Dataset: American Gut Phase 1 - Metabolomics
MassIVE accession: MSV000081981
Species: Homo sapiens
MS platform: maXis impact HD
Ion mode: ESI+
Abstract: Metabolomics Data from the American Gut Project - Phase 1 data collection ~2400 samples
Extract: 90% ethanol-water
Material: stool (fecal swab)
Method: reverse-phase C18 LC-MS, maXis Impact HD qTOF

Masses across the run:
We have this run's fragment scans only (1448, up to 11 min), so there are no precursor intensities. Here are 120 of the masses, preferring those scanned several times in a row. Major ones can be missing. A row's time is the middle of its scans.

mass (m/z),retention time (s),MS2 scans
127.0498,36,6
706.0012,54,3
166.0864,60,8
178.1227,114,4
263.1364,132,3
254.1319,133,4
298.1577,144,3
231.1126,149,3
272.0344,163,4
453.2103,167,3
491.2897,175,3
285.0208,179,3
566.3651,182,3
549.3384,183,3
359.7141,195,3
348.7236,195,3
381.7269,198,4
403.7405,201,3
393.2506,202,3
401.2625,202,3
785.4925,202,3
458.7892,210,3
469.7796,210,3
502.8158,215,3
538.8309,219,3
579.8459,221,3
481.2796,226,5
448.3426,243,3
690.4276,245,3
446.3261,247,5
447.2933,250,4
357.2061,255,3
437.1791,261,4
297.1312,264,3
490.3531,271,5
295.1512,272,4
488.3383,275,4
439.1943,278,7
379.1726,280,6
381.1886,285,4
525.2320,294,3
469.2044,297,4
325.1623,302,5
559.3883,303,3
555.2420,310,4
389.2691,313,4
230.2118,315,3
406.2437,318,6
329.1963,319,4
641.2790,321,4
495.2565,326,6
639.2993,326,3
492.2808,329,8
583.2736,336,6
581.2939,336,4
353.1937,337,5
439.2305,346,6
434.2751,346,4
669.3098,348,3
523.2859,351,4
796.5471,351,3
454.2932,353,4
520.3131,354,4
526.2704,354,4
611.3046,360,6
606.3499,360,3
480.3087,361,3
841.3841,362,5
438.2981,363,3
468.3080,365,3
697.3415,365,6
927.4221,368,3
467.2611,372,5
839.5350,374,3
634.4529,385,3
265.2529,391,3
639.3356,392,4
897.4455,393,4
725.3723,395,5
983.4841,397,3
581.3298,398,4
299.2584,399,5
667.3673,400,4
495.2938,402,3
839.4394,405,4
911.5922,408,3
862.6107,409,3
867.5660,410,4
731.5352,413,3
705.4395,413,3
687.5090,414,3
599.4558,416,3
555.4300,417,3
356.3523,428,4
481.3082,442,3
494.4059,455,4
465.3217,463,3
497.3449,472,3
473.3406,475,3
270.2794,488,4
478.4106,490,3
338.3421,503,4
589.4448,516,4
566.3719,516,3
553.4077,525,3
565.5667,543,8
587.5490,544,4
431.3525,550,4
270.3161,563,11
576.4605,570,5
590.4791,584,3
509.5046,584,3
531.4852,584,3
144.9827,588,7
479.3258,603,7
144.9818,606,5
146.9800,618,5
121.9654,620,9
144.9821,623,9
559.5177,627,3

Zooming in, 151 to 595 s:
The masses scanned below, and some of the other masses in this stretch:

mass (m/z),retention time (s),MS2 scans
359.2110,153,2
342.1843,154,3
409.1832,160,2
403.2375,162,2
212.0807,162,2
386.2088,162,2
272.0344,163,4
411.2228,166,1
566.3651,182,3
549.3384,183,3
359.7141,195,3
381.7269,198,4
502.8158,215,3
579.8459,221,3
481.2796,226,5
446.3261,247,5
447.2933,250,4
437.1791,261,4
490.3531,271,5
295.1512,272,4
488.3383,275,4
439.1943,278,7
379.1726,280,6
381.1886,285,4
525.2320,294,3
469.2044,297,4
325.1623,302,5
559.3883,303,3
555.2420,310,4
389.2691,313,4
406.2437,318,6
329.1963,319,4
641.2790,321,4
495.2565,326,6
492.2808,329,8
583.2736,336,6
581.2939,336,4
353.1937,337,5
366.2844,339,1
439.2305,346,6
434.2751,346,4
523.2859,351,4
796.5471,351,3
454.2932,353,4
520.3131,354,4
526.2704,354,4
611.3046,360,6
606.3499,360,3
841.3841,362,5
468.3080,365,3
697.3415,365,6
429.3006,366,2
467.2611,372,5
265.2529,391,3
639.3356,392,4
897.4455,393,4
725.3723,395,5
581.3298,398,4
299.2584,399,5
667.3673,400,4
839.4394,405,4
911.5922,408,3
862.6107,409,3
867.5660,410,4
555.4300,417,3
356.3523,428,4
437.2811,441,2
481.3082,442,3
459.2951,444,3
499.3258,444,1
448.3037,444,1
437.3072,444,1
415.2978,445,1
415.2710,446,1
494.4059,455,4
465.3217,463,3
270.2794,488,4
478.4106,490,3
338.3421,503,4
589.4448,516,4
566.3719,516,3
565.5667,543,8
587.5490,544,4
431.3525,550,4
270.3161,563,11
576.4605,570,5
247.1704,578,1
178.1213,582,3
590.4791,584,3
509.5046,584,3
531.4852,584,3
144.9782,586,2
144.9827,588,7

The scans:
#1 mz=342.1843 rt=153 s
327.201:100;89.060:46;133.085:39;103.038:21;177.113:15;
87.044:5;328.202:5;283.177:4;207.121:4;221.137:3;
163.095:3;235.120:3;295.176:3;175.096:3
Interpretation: Likely magnesium adduct ion: MgC18H28N3S+.

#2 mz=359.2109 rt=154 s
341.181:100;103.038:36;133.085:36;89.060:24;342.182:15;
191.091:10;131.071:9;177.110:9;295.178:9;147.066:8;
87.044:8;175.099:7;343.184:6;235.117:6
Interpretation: Likely magnesium adduct ion: MgC17H35O4S+.

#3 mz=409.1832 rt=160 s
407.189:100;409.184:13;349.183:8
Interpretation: Ion formula C16H34KO9+; adduct and structure open. This ion alone may not settle the call. Much of the strong signal is not assigned to this ion.

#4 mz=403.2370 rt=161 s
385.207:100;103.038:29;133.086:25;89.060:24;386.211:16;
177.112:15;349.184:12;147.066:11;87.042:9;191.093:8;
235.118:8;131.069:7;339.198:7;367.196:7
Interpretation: Likely magnesium adduct ion: MgC14H36N4O6Na+.

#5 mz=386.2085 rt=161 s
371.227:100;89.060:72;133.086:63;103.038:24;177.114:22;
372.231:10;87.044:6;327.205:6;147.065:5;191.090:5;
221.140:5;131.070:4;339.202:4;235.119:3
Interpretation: Likely magnesium adduct ion: MgC13H34N2O9+.

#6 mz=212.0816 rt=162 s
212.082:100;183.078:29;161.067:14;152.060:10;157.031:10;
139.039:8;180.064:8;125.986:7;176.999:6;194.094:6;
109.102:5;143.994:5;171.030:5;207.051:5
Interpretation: Tentative composition C12H10N3O+. This scan alone may not settle the call.

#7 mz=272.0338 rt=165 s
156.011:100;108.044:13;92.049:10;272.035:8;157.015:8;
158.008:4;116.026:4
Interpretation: Tentatively sulfamethizole, Cc1nnc(NS(=O)(=O)c2ccc(N)cc2)s1 (C9H10N4O2S2, [M+H]+). The selected precursor is its M+1 isotope peak.

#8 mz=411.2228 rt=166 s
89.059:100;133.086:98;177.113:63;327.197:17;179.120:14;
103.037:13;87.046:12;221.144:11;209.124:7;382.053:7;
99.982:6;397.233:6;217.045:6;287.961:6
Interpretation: Tentative composition C18H35O10+. This scan alone may not settle the call.
Annotated peaks: 133.086 C6H13O3+; 89.059 C4H9O2+

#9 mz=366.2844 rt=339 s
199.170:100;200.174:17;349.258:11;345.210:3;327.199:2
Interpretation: C18H40NO6+; most likely C18H36O6 as [M+NH4]+. No structure assigned. Class: Fatty Acyls.
Annotated peaks: 349.258 C18H37O6+; 199.170 C12H23O2+
Possible structures for C18H36O6 [M+NH4]+ (probability): 43% 2-[2-[2-(2-hydroxyethoxy)ethoxy]ethoxy]ethyl decanoate, CCCCCCCCCC(=O)OCCOCCOCCOCCO; 57% something else

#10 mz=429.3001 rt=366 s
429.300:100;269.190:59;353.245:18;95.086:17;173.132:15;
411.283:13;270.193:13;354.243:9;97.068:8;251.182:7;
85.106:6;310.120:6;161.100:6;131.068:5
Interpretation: Ion formula C27H41O4+; adduct and structure open.
Annotated peaks: 429.300 precursor; 353.245 C24H33O2+; 269.190 C19H25O+; 173.132 C13H17+; 95.086 C7H11+

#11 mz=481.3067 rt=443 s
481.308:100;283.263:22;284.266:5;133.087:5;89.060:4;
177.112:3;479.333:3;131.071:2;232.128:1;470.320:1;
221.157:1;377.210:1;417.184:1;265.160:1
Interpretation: Low-mass fragments fit 133.087 C6H13O3+, 131.071 C6H11O3+, 89.060 C4H9O2+.

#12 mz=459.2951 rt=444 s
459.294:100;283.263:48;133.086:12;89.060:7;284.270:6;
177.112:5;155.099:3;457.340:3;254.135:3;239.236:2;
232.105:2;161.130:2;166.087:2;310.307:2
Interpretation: Mass differences fit C6H8O6 to 283.263. Low-mass fragments fit 133.086 C6H13O3+, 89.060 C4H9O2+.

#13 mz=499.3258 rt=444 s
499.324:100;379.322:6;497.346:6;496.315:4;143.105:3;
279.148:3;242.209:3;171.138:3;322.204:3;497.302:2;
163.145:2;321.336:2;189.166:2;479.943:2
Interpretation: No annotation.

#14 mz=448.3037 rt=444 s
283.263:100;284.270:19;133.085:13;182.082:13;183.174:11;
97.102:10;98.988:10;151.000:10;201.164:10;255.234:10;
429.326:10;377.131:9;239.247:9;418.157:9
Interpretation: Tentative composition C26H42NO5+. This scan alone may not settle the call.
Annotated peaks: 283.263 C18H35O2+; 201.164 C15H21+; 183.174 C12H23O+; 97.102 C7H13+

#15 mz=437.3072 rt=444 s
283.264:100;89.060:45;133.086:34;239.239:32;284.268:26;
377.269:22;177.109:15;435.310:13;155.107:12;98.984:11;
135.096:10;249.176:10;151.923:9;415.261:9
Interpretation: Low-mass fragments fit 155.107 C9H15O2+, 89.060 C4H9O2+.

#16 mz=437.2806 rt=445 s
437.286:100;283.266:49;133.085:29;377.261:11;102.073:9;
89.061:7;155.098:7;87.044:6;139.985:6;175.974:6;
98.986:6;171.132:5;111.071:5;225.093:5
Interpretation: Low-mass fragments fit 87.044 C4H7O2+.

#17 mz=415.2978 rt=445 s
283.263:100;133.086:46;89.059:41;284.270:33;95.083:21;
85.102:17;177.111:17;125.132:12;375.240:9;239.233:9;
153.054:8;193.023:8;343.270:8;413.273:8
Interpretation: Low-mass fragments fit 133.086 C6H13O3+, 125.132 C9H17+, 89.059 C4H9O2+, 85.102 C6H13+.

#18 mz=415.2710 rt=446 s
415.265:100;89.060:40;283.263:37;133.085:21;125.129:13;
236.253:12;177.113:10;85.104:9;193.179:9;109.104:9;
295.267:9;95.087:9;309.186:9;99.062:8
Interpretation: Low-mass fragments fit 89.060 C4H9O2+.

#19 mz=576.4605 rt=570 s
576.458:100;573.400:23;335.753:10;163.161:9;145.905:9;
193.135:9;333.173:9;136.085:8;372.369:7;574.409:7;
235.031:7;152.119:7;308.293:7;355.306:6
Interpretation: Tentative composition C33H63NNaO5+. This ion alone may not settle the call.

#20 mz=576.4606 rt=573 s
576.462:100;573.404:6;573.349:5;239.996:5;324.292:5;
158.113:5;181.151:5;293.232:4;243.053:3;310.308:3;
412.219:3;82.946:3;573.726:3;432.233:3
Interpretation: Tentative composition C33H63NNaO5+. This ion alone may not settle the call.

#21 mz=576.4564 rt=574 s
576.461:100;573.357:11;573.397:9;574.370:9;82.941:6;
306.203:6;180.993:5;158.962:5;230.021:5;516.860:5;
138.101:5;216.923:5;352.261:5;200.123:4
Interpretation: Tentative composition C33H63NNaO5+. This ion alone may not settle the call.

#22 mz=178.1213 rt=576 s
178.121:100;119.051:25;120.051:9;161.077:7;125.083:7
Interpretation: Ion formula C11H16NO+; adduct and structure open. This scan alone may not settle the call.

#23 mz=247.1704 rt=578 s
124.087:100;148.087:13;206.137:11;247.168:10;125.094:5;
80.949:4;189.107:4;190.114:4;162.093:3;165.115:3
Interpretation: Tentative composition C16H23O2+. This scan alone may not settle the call.

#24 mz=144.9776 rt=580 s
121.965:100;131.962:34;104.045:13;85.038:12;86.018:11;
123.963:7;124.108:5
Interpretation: Likely inorganic or metal-containing ion.

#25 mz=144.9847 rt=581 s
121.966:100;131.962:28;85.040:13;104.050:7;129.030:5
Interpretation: Likely inorganic or metal-containing ion. This scan alone may not settle the call.

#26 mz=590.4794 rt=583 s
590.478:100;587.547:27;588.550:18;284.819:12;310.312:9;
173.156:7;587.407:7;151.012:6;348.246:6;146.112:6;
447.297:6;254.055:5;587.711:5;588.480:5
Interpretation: Tentative composition C34H65NNaO5+. This ion alone may not settle the call.

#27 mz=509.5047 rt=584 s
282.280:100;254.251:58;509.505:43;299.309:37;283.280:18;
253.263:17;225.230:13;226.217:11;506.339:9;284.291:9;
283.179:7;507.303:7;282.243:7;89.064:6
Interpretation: Tentative composition C32H65N2O2+. Class: Fatty Acyls.
Annotated peaks: 509.505 precursor; 282.280 C18H36NO+; 282.243 C17H32NO2+; 253.263 C16H33N2+; 226.217 C14H28NO+

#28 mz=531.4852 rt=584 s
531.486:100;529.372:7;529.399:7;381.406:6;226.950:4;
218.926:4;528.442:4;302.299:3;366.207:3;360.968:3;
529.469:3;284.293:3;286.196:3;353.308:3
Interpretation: Tentative composition C32H64N2NaO2+. This ion alone may not settle the call.

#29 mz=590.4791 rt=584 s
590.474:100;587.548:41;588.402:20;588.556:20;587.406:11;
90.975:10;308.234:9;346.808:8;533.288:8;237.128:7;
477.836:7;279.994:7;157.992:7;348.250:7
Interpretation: Tentative composition C34H65NNaO5+. This ion alone may not settle the call.

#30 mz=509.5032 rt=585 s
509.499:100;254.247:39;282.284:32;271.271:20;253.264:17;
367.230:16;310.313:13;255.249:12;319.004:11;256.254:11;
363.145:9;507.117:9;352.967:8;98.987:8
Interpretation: Tentative composition C32H65N2O2+. This scan alone may not settle the call.

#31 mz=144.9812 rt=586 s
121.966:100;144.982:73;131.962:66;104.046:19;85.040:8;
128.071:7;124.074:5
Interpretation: Tentative composition C2H7ClO3P+. This scan alone may not settle the call. Much of the strong signal is not assigned to this ion.

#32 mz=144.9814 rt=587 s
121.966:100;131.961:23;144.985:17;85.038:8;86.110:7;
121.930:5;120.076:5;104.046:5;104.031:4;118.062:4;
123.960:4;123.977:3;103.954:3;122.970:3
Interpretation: Likely inorganic or metal-containing ion.

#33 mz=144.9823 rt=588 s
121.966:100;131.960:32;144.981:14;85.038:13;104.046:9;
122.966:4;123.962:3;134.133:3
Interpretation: Likely inorganic or metal-containing ion.

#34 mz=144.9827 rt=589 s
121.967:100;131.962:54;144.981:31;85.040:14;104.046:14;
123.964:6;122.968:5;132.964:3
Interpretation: Likely inorganic or metal-containing ion.

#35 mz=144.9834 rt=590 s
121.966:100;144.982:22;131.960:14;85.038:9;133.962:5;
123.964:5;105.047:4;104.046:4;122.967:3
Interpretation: Tentative composition C5H2N2NaS+. This scan alone may not settle the call. Much of the strong signal is not assigned to this ion.

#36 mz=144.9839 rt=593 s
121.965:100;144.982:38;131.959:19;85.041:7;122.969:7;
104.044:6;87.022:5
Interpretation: Tentative composition C5H2N2NaS+. This scan alone may not settle the call. Much of the strong signal is not assigned to this ion.

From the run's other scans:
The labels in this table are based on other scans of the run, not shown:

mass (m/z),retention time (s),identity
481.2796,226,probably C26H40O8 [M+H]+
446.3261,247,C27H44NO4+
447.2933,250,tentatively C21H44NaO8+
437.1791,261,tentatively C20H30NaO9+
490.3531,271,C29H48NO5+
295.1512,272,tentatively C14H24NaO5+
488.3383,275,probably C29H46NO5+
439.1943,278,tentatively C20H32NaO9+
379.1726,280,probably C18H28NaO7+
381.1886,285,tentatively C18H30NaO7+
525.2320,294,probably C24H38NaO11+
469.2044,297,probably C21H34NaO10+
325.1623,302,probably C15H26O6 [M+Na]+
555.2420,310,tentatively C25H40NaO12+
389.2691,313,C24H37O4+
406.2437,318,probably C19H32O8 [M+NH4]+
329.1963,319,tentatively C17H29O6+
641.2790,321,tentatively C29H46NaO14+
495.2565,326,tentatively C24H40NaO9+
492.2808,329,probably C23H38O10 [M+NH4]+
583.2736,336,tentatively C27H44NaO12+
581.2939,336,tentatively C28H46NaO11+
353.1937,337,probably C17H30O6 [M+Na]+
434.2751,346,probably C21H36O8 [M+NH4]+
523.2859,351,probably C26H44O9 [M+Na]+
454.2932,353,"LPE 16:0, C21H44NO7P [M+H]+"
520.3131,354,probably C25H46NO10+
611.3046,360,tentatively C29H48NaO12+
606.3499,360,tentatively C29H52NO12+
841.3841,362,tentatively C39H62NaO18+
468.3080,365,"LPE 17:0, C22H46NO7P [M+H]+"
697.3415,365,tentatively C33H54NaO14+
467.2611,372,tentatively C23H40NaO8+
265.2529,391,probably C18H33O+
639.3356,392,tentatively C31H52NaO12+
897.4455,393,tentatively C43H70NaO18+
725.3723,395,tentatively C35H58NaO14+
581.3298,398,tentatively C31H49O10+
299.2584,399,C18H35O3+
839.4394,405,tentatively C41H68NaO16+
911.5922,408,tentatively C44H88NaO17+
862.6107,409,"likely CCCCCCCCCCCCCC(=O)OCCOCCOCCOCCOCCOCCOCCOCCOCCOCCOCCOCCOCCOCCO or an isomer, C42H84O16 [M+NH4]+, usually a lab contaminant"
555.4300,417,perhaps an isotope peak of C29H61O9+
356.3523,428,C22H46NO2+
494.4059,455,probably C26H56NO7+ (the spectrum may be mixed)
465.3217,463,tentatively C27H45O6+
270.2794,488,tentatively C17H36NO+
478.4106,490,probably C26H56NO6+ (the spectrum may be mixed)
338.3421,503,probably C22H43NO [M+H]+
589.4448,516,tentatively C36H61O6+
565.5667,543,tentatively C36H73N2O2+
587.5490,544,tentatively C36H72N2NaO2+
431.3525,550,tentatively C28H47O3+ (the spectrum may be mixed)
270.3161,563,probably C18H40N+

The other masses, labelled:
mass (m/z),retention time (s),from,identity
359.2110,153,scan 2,"probably a magnesium adduct ion, in a PEG-type series, so probably a contaminant"
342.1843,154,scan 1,"probably a magnesium adduct ion, in a PEG-type series, so probably a contaminant"
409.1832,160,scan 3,"probably C16H34KO9+ (the spectrum may be mixed), in a PEG-type series, so probably a contaminant"
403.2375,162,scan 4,"probably a magnesium adduct ion, in a PEG-type series, so probably a contaminant"
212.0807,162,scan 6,tentatively C12H10N3O+
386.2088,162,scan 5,"probably a magnesium adduct ion, in a PEG-type series, so probably a contaminant"
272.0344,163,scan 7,perhaps an isotope peak of C9H11N4O2S2+
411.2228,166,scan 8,tentatively C18H35O10+
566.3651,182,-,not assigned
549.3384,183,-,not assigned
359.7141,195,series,"probably an ethoxylated polymer, one of a series 44.026 Da apart in neutral mass"
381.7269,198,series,"probably an ethoxylated polymer, one of a series 44.026 Da apart in neutral mass"
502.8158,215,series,"probably an ethoxylated polymer, one of a series 44.026 Da apart in neutral mass"
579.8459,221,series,"probably an ethoxylated polymer, one of a series 44.026 Da apart in neutral mass"
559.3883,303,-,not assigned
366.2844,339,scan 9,probably C18H36O6 [M+NH4]+
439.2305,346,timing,probably [M+Na]+ of the molecule that gives 434.2751 (C21H36O8)
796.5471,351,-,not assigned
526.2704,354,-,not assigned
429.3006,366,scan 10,C27H41O4+
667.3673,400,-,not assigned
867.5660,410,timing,"probably [M+Na]+ of the molecule that gives 862.6107 (C42H84O16), usually a lab contaminant"
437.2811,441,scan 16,not assigned
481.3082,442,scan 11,not assigned
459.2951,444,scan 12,not assigned
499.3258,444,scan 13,not assigned
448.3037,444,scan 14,tentatively C26H42NO5+
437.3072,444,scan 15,not assigned
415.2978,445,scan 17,not assigned
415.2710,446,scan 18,not assigned
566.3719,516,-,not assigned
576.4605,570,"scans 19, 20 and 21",tentatively C33H63NNaO5+
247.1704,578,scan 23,tentatively C16H23O2+
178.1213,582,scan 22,probably C11H16NO+
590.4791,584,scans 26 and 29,tentatively C34H65NNaO5+
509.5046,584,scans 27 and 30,tentatively C32H65N2O2+
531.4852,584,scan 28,tentatively C32H64N2NaO2+
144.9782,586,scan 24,probably an inorganic or metal-containing ion
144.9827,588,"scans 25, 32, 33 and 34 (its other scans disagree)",probably an inorganic or metal-containing ion

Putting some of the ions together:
- At 346 s, 2 masses probably come from one molecule, C21H36O8: 434.2751 [M+NH4]+ and 439.2305 [M+Na]+.
- At 409 s, 2 masses probably come from one molecule, likely CCCCCCCCCCCCCC(=O)OCCOCCOCCOCCOCCOCCOCCOCCOCCOCCOCCOCCOCCOCCO or an isomer (C42H84O16), usually a lab contaminant: 862.6107 [M+NH4]+ and 867.5660 [M+Na]+.